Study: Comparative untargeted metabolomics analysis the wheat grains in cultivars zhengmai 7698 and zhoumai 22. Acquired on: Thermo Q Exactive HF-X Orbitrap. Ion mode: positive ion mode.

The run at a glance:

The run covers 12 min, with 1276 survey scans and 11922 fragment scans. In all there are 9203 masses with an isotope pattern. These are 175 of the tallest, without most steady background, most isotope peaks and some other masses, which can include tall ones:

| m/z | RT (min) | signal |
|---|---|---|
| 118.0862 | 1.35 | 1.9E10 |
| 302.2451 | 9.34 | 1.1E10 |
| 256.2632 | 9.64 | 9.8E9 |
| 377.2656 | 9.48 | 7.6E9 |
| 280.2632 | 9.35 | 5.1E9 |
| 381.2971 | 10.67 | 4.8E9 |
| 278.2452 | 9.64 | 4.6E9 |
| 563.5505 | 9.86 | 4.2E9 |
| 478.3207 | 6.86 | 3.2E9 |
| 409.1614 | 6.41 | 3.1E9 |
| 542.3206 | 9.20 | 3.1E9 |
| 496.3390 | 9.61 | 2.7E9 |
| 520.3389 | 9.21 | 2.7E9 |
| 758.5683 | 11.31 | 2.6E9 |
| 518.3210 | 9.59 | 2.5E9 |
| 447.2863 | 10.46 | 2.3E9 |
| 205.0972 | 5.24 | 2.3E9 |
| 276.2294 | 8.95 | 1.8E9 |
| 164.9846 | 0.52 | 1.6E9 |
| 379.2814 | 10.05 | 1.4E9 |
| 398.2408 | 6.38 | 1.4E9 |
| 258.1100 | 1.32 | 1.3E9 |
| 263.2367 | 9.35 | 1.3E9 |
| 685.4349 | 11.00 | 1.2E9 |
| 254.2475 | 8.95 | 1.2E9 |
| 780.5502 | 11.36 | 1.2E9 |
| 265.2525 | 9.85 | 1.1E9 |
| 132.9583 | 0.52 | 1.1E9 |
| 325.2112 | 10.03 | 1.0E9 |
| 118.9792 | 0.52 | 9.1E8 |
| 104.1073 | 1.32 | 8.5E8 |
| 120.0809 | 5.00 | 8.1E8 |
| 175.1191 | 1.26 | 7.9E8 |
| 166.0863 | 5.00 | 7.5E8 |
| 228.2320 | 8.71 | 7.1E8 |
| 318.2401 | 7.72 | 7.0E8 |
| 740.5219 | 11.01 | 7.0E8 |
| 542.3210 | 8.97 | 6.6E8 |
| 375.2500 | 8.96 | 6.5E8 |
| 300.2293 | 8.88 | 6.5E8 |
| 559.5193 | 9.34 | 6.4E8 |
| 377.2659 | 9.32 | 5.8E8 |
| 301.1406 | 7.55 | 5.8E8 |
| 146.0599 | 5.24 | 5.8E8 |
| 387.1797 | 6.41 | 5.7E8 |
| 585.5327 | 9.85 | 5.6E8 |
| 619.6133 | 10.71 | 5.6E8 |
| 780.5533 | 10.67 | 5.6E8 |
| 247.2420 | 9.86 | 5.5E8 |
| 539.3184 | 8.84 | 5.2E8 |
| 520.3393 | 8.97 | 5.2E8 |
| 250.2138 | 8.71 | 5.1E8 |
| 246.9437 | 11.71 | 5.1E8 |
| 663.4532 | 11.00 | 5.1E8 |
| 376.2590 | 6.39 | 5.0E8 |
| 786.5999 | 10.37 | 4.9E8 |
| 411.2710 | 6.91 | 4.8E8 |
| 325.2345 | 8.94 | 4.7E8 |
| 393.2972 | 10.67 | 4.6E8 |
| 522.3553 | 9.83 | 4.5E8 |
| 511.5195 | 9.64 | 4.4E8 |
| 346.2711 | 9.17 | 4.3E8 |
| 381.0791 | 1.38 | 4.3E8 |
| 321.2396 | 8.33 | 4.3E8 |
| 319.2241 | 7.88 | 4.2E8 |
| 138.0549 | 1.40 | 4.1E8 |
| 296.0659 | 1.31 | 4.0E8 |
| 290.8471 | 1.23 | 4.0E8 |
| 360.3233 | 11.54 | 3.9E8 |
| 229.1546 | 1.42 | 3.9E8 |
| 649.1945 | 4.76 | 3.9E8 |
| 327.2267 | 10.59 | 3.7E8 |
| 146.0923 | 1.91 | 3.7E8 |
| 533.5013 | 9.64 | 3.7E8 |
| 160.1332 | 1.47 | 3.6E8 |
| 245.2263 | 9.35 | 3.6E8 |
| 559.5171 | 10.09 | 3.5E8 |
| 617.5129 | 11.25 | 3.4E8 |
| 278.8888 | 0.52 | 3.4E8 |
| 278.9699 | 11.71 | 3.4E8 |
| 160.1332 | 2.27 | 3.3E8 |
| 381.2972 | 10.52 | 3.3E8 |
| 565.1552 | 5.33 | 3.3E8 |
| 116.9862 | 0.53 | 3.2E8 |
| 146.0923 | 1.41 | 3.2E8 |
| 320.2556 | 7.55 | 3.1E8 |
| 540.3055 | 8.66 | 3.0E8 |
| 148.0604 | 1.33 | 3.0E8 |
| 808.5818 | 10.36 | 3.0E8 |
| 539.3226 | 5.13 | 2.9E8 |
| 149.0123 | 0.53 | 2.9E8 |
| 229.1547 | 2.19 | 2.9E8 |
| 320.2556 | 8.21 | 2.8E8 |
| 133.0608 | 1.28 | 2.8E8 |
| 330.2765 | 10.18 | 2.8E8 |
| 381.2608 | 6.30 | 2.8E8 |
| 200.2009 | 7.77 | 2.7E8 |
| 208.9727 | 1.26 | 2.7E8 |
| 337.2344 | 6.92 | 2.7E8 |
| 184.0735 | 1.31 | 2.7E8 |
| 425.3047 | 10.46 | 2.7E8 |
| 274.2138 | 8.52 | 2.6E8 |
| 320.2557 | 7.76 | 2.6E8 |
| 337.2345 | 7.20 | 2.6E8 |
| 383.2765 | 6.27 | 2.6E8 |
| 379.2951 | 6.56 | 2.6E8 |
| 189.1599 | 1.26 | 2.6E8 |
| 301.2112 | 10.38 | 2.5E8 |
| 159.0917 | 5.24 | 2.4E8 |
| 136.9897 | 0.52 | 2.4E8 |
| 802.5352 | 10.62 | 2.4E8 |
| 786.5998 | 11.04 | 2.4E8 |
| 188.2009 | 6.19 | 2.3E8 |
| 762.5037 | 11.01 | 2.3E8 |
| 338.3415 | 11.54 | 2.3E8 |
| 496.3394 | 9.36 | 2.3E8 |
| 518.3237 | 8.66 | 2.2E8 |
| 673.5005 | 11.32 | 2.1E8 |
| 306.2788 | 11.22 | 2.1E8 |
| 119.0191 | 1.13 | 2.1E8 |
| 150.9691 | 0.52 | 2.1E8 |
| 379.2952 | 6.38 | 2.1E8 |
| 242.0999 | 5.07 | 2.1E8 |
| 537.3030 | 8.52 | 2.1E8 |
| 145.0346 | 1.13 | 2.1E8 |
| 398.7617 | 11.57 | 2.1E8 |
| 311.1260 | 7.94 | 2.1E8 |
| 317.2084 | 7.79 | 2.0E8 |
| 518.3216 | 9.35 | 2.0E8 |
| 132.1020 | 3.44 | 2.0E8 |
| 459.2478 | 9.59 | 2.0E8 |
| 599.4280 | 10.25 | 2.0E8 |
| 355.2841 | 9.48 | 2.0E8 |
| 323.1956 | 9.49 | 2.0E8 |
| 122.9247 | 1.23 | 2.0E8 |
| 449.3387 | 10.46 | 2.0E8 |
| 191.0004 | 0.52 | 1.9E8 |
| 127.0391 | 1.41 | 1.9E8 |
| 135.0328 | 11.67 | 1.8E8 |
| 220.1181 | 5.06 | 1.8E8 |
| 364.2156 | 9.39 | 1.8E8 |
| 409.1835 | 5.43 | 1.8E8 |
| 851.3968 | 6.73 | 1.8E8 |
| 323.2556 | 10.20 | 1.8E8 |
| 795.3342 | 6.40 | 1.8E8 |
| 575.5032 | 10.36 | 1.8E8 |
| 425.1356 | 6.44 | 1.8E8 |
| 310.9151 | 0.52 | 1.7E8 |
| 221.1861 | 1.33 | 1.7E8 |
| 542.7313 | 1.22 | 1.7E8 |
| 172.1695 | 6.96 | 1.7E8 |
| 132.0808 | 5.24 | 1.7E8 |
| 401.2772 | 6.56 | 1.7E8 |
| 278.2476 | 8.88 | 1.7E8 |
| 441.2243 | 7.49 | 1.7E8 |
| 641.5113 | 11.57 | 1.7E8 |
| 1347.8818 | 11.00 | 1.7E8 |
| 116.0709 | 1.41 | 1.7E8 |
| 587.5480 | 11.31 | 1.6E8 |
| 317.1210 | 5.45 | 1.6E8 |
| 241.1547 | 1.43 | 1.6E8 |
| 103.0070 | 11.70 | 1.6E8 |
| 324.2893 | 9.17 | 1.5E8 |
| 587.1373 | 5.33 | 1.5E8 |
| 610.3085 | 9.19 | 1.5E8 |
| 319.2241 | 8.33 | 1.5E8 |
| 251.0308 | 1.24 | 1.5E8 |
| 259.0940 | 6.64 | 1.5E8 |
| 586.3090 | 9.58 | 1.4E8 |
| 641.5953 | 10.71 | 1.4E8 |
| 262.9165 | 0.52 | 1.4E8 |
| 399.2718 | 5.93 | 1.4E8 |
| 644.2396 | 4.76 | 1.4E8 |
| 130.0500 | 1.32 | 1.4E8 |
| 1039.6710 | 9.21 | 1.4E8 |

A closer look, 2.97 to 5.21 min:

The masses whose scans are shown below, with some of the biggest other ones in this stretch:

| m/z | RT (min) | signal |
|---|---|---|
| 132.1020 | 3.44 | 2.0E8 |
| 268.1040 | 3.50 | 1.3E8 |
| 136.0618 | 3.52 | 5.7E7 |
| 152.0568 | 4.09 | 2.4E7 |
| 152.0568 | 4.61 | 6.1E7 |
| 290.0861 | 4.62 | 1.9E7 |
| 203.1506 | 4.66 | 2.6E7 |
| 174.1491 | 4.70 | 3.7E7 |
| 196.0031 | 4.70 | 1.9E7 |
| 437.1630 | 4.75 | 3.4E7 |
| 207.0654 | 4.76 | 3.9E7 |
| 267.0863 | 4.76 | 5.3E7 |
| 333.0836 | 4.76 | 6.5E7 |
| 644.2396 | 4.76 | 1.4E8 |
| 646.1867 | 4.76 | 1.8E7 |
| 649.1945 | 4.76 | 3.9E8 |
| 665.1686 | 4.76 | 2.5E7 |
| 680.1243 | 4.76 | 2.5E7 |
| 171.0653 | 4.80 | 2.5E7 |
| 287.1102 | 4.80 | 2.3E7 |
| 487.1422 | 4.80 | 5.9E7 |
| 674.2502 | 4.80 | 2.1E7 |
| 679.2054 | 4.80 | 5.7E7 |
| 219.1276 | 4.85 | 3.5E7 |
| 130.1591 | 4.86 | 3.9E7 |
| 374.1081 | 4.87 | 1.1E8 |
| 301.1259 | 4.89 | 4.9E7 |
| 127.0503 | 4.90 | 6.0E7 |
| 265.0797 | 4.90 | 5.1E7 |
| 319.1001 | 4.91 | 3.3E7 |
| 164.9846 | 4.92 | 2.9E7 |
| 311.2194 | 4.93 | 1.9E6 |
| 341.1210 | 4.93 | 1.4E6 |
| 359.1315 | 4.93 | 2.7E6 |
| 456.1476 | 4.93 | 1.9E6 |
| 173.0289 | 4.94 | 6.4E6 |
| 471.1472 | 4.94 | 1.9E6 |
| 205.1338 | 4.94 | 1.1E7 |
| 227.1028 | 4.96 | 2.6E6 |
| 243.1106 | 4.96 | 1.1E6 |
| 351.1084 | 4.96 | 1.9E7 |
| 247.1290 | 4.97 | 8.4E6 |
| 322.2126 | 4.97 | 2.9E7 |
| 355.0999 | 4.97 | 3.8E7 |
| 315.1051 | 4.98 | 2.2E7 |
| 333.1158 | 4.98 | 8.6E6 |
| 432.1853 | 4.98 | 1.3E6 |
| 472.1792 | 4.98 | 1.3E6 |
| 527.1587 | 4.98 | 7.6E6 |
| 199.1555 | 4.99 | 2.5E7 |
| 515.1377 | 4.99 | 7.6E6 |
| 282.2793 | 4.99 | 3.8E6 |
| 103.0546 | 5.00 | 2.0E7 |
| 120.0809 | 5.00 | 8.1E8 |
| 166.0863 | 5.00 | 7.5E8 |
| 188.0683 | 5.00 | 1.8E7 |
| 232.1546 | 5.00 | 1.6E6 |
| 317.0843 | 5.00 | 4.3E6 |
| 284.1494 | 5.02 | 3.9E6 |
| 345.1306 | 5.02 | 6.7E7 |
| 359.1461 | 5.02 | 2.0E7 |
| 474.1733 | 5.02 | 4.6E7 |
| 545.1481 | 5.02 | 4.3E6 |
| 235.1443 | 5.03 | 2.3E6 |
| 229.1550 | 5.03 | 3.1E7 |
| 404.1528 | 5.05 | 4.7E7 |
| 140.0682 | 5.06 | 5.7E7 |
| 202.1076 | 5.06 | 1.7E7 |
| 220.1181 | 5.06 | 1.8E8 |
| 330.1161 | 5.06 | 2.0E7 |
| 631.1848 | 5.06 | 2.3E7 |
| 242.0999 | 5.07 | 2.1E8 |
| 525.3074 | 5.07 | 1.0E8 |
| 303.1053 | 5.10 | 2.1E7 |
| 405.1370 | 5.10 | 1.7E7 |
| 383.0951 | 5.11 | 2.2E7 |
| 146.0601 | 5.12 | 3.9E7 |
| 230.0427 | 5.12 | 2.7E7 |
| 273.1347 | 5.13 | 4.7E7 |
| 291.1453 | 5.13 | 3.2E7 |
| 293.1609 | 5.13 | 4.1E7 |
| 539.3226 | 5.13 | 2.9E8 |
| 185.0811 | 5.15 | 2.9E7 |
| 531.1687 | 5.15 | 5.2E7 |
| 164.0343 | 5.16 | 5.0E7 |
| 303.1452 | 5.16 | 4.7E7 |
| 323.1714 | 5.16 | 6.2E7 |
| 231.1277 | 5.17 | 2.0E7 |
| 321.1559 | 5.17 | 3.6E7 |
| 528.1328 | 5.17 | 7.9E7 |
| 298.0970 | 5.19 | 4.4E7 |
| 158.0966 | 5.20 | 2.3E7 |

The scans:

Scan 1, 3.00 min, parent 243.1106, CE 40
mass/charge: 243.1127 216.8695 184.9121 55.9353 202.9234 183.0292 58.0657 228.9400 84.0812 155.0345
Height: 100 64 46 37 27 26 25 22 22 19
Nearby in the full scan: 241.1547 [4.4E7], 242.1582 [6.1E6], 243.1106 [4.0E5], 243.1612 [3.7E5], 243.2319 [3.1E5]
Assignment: The ion is C12H16N2NaO2+. Another ion of the same compound would help confirm this. The spectrum may be mixed.

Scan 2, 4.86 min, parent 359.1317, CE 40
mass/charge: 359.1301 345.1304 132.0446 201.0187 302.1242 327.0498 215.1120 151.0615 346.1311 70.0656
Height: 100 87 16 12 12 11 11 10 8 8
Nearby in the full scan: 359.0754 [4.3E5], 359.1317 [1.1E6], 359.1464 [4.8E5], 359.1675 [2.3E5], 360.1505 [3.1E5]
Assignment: By mass alone: 70.0656 C4H8N+. The spectrum may be mixed.

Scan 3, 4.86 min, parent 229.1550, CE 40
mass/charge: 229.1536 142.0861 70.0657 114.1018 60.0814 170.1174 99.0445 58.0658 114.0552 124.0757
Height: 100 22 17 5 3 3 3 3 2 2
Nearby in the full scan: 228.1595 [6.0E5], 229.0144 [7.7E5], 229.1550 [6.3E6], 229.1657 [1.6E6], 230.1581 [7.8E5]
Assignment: Ranked ion formulas (unconfirmed): C11H21N2O3+, score 0.61. Top candidate: [M+H]+ of C11H20N2O3. Assuming C11H21N2O3+: fragments: 170.1174 C9H16NO2+, 142.0861 C7H12NO2+, 124.0757 C7H10NO+, 114.0552 C5H8NO2+, 99.0445 C5H7O2+, 70.0657 C4H8N+, 60.0814 C3H10N+, 58.0658 C3H8N+. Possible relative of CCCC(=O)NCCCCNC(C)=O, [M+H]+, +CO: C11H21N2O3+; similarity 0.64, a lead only.

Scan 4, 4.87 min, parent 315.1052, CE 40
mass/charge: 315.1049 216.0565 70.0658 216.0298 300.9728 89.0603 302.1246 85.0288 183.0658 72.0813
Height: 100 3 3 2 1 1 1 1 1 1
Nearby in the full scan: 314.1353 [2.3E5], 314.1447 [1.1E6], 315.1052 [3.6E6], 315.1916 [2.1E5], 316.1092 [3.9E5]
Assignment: By mass alone: 89.0603 C4H9O2+, 85.0288 C4H5O2+, 72.0813 C4H10N+, 70.0658 C4H8N+. Commonly read as 89.0603 (polyethylene glycol unit), 70.0658 (proline immonium), though other structures fit.

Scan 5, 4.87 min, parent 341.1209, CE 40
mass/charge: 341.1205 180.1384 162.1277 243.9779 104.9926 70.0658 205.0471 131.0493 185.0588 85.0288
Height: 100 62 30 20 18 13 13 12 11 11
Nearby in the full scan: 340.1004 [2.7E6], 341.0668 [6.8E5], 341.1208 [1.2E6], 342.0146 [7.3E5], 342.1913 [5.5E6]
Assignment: By mass alone: 162.1277 C11H16N+, 85.0288 C4H5O2+, 70.0658 C4H8N+. Commonly read as 70.0658 (proline immonium), though other structures fit. The spectrum may be mixed.

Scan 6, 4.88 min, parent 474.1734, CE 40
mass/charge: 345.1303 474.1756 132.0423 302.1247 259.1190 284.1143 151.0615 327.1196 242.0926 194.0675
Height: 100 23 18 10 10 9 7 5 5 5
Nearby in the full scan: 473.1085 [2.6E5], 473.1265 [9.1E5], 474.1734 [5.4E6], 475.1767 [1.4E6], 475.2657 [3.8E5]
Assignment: [M+H]+ of C20H23N7O7, probably Folinic acid, Nc1nc(=O)c2c([nH]1)NCC(CNc1ccc(C(=O)NC(CCC(=O)O)C(=O)O)cc1)N2C=O. (p = 0.71).
Ranked candidates for C20H23N7O7 [M+H]+:
  Folinic acid, Nc1nc(=O)c2c([nH]1)NCC(CNc1ccc(C(=O)NC(CCC(=O)O)C(=O)O)cc1)N2C=O (71%)
  not listed (29%)
Peak formulas, by exact mass:
  242.0926: C13H12N3O2+
  345.1303: C15H17N6O4+
  474.1756: C20H24N7O7+ precursor

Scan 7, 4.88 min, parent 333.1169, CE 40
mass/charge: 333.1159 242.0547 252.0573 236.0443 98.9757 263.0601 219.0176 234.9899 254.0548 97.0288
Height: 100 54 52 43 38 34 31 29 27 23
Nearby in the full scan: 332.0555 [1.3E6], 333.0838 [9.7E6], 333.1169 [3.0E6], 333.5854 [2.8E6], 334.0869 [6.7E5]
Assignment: The ion is C12H22NaO9+. A better scan would help confirm this. The spectrum may be mixed.

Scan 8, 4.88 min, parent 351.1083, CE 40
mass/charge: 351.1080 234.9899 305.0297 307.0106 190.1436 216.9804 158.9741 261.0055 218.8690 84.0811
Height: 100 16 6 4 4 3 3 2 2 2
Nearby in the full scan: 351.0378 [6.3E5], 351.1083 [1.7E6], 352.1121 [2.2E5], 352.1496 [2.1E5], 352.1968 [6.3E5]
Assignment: By mass alone: 84.0811 C5H10N+.

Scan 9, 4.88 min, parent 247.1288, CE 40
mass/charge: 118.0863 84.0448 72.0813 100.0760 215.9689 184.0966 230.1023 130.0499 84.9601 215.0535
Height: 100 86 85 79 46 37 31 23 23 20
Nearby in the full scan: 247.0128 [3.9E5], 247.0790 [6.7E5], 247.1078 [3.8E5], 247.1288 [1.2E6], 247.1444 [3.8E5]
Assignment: The ion is C10H19N2O5+. (p = 0.96). Class: Carboxylic acids and derivatives.
Ranked candidates for C10H18N2O5 [M+H]+:
  2-amino-5-[[(1S)-1-carboxybutyl]amino]-5-oxopentanoic acid, CCCC(NC(=O)CCC(N)C(=O)O)C(=O)O (21%)
  gamma-glutamylvaline, CC(C)C(NC(=O)CCC(N)C(=O)O)C(=O)O (20%)
  not listed (59%)
Peak formulas, by exact mass:
  72.0813: C4H10N+
  84.0448: C4H6NO+
  100.0760: C5H10NO+
  118.0863: C5H12NO2+
  130.0499: C5H8NO3+
  184.0966: C9H14NO3+
  230.1023: C10H16NO5+

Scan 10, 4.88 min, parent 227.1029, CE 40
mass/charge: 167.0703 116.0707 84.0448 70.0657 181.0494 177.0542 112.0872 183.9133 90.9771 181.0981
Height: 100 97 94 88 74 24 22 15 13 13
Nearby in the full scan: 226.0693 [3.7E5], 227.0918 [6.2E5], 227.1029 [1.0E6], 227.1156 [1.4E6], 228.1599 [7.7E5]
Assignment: Likely formula C10H14N2O4 ([M+H]+, ion C10H15N2O4+). (p = 0.74) Class: Carboxylic acids and derivatives. The spectrum may be mixed.
Peak formulas, by exact mass:
  70.0657: C4H8N+
  84.0448: C4H6NO+
  116.0707: C5H10NO2+
  167.0703: C9H11O3+
  181.0494: C9H9O4+
  181.0981: C9H13N2O2+

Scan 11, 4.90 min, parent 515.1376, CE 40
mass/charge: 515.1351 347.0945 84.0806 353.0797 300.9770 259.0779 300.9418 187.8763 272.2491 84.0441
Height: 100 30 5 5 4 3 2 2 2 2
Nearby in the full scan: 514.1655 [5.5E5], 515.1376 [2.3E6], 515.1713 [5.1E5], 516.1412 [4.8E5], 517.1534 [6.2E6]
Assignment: By mass alone: 84.0806 C5H10N+, 84.0441 C4H6NO+. Commonly read as 84.0806 (lysine or pipecolate immonium), though other structures fit.

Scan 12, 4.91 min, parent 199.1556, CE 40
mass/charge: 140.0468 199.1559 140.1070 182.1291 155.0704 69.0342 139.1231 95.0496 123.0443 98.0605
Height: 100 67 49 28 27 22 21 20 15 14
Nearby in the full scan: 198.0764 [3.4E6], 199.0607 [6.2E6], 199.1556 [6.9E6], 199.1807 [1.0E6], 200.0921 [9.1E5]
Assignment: Likely formula C9H18N4O ([M+H]+, ion C9H19N4O+). (p = 0.81) The spectrum may be mixed.
Ranked candidates for C9H18N4O [M+H]+:
  N=C(N)NCCCCNC(=O)C1CC1 (in silico) (10%)
  CC=CC(=O)NCCCCNC(=N)N (in silico) (4%)
  not listed (86%)
Peak formulas, by exact mass:
  69.0342: C4H5O+
  95.0496: C6H7O+
  98.0605: C5H8NO+
  139.1231: C8H15N2+
  140.1070: C8H14NO+
  182.1291: C9H16N3O+
  199.1559: C9H19N4O+ precursor

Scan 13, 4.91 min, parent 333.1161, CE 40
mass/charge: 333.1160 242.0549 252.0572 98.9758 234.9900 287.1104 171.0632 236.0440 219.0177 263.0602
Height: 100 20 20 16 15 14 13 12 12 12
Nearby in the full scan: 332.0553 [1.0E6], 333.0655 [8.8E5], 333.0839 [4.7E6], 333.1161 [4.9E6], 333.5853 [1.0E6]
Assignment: The ion is C12H22NaO9+. A better scan would help confirm this. The spectrum may be mixed.

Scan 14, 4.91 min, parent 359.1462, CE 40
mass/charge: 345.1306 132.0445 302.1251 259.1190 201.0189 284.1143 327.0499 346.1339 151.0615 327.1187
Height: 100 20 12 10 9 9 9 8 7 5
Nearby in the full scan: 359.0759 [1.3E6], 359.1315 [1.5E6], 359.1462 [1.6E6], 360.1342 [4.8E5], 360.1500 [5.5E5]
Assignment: Unassigned. The spectrum may be mixed.

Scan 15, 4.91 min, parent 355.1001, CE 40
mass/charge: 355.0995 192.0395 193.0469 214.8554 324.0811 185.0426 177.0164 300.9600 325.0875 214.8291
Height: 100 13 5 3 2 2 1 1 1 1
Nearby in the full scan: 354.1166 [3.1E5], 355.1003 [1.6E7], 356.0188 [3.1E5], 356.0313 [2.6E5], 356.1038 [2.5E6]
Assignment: [M+Na]+ of C14H20O9; a weak lead is Leonuriside A, COc1cc(O)cc(OC)c1OC1OC(CO)C(O)C(O)C1O or something close to it. (p = 0.52).
Ranked candidates for C14H20O9 [M+Na]+:
  Leonuriside A, COc1cc(O)cc(OC)c1OC1OC(CO)C(O)C(O)C1O (32%)
  Koaburaside, COc1cc(OC2OC(CO)C(O)C(O)C2O)cc(OC)c1O (16%)
  not listed (52%)
Peak formulas, by exact mass:
  177.0164: C7H6NaO4+
  185.0426: C6H10NaO5+
  192.0395: C8H9NaO4+•
  193.0469: C8H10NaO4+
  355.0995: C14H20NaO9+ precursor

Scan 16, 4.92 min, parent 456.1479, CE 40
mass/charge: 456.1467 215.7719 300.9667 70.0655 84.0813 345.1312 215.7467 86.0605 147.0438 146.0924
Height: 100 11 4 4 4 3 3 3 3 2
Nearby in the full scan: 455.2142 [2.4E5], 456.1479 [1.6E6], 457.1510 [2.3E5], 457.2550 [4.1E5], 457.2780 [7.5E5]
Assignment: The ion is C18H27NNaO11+. Another ion of the same compound would help confirm this.

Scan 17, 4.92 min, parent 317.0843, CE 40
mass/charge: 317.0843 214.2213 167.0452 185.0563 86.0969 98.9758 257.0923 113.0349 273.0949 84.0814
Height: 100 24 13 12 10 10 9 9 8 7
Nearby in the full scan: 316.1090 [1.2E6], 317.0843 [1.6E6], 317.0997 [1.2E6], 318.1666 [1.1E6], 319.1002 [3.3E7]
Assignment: Precursor loses CO2 to 273.0949. By mass alone: 113.0349 C4H5N2O2+, 86.0969 C5H12N+, 84.0814 C5H10N+. Commonly read as 86.0969 (leucine or isoleucine immonium), 84.0814 (lysine or pipecolate immonium), though other structures fit. The spectrum may be mixed.

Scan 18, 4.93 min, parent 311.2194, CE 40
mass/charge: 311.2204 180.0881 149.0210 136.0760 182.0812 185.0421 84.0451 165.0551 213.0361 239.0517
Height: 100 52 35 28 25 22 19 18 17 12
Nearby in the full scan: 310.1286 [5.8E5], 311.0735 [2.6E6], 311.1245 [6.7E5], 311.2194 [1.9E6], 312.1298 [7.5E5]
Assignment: By mass alone: 84.0451 C4H6NO+. Commonly read as 84.0451 (glutamate or glutamine fragment), though other structures fit. The spectrum may be mixed.

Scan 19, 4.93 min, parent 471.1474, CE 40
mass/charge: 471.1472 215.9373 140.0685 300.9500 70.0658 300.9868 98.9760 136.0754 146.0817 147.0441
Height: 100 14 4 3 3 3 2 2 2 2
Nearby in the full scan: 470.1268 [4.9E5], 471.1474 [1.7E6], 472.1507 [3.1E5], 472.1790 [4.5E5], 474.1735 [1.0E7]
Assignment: By mass alone: 146.0817 C6H12NO3+, 70.0658 C4H8N+. Commonly read as 70.0658 (proline immonium), though other structures fit.

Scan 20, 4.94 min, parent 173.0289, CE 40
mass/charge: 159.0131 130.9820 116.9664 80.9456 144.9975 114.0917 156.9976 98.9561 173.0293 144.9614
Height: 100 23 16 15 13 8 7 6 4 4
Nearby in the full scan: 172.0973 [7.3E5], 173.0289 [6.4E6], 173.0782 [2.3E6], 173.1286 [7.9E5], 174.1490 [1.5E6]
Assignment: Likely magnesium adduct ion: MgC4H6N4ONa+. (p = 0.83)

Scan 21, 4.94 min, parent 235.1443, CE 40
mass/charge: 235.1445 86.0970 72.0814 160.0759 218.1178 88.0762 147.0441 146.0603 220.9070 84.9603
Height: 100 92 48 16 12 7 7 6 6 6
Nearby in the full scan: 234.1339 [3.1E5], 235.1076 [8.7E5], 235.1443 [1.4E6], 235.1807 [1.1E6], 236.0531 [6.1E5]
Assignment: [M+H]+ of C13H18N2O2; a weak lead is CC(O)CNCCc1c[nH]c2ccc(O)cc12 or something close to it. (p = 0.57) The spectrum may be mixed.
Ranked candidates for C13H18N2O2 [M+H]+:
  CC(O)CNCCc1c[nH]c2ccc(O)cc12 (13%)
  CC(CO)NCCc1c[nH]c2ccc(O)cc12 (13%)
  not listed (74%)
Peak formulas, by exact mass:
  72.0814: C4H10N+
  86.0970: C5H12N+
  88.0762: C4H10NO+
  146.0603: C9H8NO+
  147.0441: C9H7O2+
  160.0759: C10H10NO+
  218.1178: C13H16NO2+
  235.1445: C13H19N2O2+ precursor

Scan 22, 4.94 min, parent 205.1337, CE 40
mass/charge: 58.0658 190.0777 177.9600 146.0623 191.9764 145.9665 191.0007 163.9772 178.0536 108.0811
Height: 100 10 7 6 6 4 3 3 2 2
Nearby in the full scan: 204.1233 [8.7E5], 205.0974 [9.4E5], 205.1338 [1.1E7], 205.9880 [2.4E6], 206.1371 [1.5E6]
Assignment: By mass alone: 58.0658 C3H8N+. Ranked ion formulas (unconfirmed): C12H17N2O+, score 0.53. Top candidate: [M+H]+ of C12H16N2O.

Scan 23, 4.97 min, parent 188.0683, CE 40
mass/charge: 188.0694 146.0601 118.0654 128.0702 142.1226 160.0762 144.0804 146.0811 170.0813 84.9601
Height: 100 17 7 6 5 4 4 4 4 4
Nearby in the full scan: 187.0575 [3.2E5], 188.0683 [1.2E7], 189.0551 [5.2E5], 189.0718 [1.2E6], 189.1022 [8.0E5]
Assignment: [M+Na]+ of C9H11NO2, probably Phenylalanine, NC(Cc1ccccc1)C(=O)O. (p = 0.89). Class: Carboxylic acids and derivatives. Another ion of the same compound would help confirm this.
Peak formulas, by exact mass:
  118.0654: C8H8N+
  128.0702: C6H10NO2+
  146.0601: C9H8NO+
  188.0694: C9H11NNaO2+ precursor

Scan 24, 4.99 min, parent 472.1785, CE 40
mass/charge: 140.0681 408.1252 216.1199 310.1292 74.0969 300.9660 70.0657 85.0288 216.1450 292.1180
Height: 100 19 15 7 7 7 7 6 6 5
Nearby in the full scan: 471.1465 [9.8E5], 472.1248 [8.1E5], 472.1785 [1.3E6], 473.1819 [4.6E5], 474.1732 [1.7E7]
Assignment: By mass alone: 85.0288 C4H5O2+, 74.0969 C4H12N+, 70.0657 C4H8N+.

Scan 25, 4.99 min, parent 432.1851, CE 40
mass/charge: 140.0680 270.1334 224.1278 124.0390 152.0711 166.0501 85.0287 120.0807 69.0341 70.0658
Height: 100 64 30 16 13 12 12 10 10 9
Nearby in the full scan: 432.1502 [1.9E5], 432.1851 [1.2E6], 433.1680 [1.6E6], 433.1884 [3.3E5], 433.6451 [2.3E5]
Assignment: Precursor loses C6H10O5 to 270.1334. By mass alone: 152.0711 C8H10NO2+, 120.0807 C8H10N+, 85.0287 C4H5O2+, 70.0658 C4H8N+, 69.0341 C4H5O+.

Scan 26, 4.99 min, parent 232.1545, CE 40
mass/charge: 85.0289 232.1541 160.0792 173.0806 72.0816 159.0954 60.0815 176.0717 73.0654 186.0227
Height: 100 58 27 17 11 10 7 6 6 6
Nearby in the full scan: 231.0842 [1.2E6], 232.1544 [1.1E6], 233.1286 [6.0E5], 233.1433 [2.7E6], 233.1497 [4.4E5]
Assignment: CAR 4:0, C11H21NO4, [M+H]+; acylcarnitine by its class-specific fragments.
Peak formulas, by exact mass:
  60.0815: C3H10N+
  72.0816: C4H10N+
  73.0654: C4H9O+
  85.0289: C4H5O2+
  173.0806: C8H13O4+
  232.1541: C11H22NO4+ precursor

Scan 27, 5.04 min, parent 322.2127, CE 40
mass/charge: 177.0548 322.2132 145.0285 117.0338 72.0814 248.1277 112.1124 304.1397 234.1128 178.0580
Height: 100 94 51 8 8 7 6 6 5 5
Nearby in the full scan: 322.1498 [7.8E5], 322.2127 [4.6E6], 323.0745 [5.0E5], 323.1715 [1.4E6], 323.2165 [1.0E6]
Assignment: Likely formula C17H27N3O3 ([M+H]+, ion C17H28N3O3+). (p = 0.98). Class: Phenols.
Peak formulas, by exact mass:
  72.0814: C4H10N+
  112.1124: C7H14N+
  117.0338: C8H5O+
  145.0285: C9H5O2+
  177.0548: C10H9O3+
  234.1128: C13H16NO3+
  322.2132: C17H28N3O3+ precursor

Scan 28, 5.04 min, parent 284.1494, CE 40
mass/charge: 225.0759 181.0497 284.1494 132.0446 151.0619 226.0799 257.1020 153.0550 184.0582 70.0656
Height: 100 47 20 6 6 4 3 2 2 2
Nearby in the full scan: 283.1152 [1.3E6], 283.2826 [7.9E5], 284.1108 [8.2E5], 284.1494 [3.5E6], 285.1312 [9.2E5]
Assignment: Likely formula C14H22NO5 ([M]+, ion C14H22NO5+). (p = 0.96). Class: Benzene and substituted derivatives.
Ranked candidates for C14H22NO5 [M]+:
  COc1cc(C(=O)OCC[N+](C)(C)C)cc(OC)c1O (in silico) (15%)
  not listed (85%)
Peak formulas, by exact mass:
  132.0446: C8H6NO+
  181.0497: C9H9O4+
  225.0759: C11H13O5+
  284.1494: C14H22NO5+ precursor

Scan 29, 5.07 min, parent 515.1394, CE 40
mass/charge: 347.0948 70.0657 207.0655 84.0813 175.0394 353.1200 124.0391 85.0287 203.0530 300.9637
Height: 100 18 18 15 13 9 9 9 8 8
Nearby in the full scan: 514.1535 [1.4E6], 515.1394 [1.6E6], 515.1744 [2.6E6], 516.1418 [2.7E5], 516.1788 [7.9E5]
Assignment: By mass alone: 85.0287 C4H5O2+, 84.0813 C5H10N+, 70.0657 C4H8N+. Commonly read as 84.0813 (lysine or pipecolate immonium), 70.0657 (proline immonium), though other structures fit. The spectrum may be mixed.

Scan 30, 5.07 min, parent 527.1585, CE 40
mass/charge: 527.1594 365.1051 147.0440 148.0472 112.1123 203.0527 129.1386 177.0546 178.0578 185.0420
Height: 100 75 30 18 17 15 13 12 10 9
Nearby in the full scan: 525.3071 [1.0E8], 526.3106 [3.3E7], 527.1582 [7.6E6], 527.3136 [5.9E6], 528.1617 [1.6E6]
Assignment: Precursor loses C12H20O10 to 203.0527. By mass alone: 129.1386 C7H17N2+, 112.1123 C7H14N+.

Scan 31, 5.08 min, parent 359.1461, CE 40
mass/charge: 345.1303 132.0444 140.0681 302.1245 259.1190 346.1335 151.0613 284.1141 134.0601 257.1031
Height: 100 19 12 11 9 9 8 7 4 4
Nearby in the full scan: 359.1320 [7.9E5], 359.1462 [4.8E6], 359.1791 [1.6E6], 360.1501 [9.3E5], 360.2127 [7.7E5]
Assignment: Ranked ion formulas (unconfirmed): C16H27N2O3S2+, score 0.21.

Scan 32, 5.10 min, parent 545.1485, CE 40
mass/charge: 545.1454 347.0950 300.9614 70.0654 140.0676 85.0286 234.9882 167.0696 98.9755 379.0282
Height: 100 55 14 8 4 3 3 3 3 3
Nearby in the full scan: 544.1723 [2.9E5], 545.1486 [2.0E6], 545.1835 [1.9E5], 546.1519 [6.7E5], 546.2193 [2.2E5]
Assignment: By mass alone: 85.0286 C4H5O2+, 70.0654 C4H8N+.

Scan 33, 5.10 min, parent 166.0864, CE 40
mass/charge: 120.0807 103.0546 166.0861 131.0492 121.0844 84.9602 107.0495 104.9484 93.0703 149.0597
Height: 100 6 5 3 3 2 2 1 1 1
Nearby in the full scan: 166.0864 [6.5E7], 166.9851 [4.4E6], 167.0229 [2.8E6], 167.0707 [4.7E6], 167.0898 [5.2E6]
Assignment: Appears at about the same time as scan 23, and together they fit one molecule, C9H11NO2, as [M+Na]+ there and [M+H]+ here. So this ion is probably C9H12NO2+.
Peak formulas, by exact mass:
  103.0546: C8H7+
  120.0807: C8H10N+
  166.0861: C9H12NO2+ precursor

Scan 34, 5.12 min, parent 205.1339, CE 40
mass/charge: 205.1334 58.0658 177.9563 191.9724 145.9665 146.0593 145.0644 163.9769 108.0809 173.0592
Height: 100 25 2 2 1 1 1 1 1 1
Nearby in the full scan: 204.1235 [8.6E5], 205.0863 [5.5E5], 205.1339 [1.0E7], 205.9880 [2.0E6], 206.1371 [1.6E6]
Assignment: Likely formula C12H16N2O ([M+H]+, ion C12H17N2O+). (p = 0.92).
Ranked candidates for C12H16N2O [M+H]+:
  N-Methylcytisine, CN1CC2CC(C1)c1cccc(=O)n1C2 (49%)
  not listed (51%)
Peak formulas, by exact mass:
  58.0658: C3H8N+
  145.0644: C10H9O+
  205.1334: C12H17N2O+ precursor

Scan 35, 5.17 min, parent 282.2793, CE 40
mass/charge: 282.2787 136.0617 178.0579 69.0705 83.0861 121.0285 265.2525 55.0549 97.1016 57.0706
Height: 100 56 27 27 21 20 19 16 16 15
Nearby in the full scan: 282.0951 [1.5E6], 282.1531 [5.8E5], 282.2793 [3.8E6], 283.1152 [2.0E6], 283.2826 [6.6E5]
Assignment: The ion is C18H36NO+. May be an in-source fragment. (p = 0.95).
Peak formulas, by exact mass:
  55.0549: C4H7+
  57.0706: C4H9+
  69.0705: C5H9+
  83.0861: C6H11+
  97.1016: C7H13+
  265.2525: C18H33O+
  282.2787: C18H36NO+ precursor

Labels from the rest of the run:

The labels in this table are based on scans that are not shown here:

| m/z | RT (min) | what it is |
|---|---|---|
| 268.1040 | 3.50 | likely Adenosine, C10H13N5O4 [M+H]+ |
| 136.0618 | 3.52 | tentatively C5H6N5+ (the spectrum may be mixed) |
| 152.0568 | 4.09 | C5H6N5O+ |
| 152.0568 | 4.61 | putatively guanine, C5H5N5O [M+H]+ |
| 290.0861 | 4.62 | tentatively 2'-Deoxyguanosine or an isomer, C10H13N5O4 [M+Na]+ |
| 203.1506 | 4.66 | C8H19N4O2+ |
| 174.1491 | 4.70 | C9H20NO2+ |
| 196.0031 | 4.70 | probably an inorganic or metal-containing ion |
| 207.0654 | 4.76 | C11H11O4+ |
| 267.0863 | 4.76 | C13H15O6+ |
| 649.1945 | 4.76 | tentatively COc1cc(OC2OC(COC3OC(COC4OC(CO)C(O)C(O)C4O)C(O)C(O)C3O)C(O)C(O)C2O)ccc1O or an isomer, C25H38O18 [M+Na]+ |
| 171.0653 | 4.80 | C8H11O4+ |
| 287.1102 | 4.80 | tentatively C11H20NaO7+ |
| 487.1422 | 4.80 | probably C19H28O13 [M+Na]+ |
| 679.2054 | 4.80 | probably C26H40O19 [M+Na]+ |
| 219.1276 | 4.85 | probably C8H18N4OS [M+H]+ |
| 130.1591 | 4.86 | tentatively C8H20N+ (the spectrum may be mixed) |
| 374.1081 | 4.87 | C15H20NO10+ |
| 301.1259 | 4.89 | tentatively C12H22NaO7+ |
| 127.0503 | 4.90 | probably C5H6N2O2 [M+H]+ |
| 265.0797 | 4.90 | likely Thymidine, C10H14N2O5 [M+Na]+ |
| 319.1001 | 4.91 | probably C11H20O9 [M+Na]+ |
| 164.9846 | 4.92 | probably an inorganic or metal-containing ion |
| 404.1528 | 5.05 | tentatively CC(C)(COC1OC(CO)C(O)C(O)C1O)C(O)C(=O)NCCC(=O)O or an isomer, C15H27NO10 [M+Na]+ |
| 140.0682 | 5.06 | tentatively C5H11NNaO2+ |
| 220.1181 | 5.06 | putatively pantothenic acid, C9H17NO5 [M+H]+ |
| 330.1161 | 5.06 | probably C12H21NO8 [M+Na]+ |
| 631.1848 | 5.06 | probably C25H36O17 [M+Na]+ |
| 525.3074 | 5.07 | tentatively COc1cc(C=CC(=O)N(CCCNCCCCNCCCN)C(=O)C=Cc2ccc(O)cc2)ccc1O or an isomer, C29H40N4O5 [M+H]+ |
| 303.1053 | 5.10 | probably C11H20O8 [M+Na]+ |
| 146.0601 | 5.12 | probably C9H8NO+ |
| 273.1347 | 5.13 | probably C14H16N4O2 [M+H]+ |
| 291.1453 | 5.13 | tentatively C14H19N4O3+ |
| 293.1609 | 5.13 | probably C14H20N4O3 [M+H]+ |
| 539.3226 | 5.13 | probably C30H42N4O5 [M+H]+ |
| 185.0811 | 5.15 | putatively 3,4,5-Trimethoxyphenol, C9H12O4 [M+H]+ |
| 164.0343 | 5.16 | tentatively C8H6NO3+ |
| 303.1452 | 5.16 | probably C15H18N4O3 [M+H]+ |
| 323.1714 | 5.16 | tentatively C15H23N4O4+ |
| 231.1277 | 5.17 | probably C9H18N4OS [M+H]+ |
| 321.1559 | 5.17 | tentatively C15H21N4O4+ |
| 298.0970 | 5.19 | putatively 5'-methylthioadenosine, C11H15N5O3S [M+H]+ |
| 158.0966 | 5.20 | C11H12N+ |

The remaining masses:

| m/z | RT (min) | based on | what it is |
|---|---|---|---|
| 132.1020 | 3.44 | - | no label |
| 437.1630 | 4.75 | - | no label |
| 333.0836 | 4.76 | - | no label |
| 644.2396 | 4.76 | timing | probably [M+NH4]+ of the molecule that gives 649.1945 (C25H38O18) |
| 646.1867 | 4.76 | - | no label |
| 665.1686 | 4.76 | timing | probably [M+K]+ of the molecule that gives 649.1945 (C25H38O18) |
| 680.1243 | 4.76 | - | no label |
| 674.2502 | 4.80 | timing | probably [M+NH4]+ of the molecule that gives 679.2054 (C26H40O19) |
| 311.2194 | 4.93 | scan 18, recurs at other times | no label (perhaps background, or a peak's tail) |
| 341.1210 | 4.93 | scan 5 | no label |
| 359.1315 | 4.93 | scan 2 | no label |
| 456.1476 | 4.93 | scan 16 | probably C18H27NNaO11+ |
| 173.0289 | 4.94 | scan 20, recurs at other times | probably a magnesium adduct ion (perhaps background, or a peak's tail) |
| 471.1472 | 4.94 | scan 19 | no label |
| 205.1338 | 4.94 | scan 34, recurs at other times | probably C12H16N2O [M+H]+ (perhaps background, or a peak's tail) |
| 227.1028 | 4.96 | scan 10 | probably C10H14N2O4 [M+H]+ (the spectrum may be mixed) |
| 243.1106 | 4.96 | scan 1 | probably C12H16N2NaO2+ (the spectrum may be mixed) |
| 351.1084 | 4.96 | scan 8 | no label |
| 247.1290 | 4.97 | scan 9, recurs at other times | C10H19N2O5+ (perhaps background, or a peak's tail) |
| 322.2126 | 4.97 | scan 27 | probably C17H27N3O3 [M+H]+ |
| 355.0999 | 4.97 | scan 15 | tentatively Leonuriside A or an isomer, C14H20O9 [M+Na]+ |
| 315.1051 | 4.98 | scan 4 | no label |
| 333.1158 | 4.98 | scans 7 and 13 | probably C12H22NaO9+ (the spectrum may be mixed) |
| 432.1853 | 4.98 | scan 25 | no label |
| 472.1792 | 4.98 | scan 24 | no label |
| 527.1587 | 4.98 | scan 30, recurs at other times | no label (perhaps background, or a peak's tail) |
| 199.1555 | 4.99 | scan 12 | probably C9H18N4O [M+H]+ (the spectrum may be mixed) |
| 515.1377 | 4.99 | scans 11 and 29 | no label |
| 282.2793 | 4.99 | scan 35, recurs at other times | C18H36NO+ (perhaps background, or a peak's tail) |
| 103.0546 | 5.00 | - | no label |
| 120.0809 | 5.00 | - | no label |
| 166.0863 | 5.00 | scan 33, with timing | probably [M+H]+ of the molecule that gives 188.0683 (likely Phenylalanine) |
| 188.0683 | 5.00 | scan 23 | likely Phenylalanine, C9H11NO2 [M+Na]+ |
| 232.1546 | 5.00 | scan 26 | CAR 4:0, C11H21NO4 [M+H]+ |
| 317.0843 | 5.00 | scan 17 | no label |
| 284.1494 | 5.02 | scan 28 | probably C14H22NO5 [M]+ |
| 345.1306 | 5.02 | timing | probably an in-source fragment of the molecule that gives 474.1733 (likely Folinic acid) |
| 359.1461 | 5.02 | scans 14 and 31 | no label |
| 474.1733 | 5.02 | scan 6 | likely Folinic acid, C20H23N7O7 [M+H]+ |
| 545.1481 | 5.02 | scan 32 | no label |
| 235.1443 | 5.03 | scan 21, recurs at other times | tentatively CC(O)CNCCc1c[nH]c2ccc(O)cc12 or an isomer, C13H18N2O2 [M+H]+ (the spectrum may be mixed) (perhaps background, or a peak's tail) |
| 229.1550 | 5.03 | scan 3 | no label |
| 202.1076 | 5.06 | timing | probably [M+H-H2O]+ of the molecule that gives 220.1181 (putatively pantothenic acid) |
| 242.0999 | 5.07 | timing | probably [M+Na]+ of the molecule that gives 220.1181 (putatively pantothenic acid) |
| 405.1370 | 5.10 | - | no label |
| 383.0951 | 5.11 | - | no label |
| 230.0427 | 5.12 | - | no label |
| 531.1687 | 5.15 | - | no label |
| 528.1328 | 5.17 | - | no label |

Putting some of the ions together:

- At 4.76 min, 3 masses probably come from one molecule, tentatively COc1cc(OC2OC(COC3OC(COC4OC(CO)C(O)C(O)C4O)C(O)C(O)C3O)C(O)C(O)C2O)ccc1O or an isomer (C25H38O18): 649.1945 [M+Na]+, 644.2396 [M+NH4]+ and 665.1686 [M+K]+.
- At 4.80 min, 2 masses probably come from one molecule, C26H40O19: 679.2054 [M+Na]+ and 674.2502 [M+NH4]+.
- At 5.00 min, 2 masses probably come from one molecule, likely Phenylalanine (C9H11NO2): 188.0683 [M+Na]+ and 166.0863 [M+H]+.
- At 5.02 min, 2 masses probably come from one molecule, likely Folinic acid (C20H23N7O7): 474.1733 [M+H]+ and 345.1306 fragment.
- At 5.06 min, 3 masses probably come from one molecule, putatively pantothenic acid (C9H17NO5): 220.1181 [M+H]+, 242.0999 [M+Na]+ and 202.1076 [M+H-H2O]+.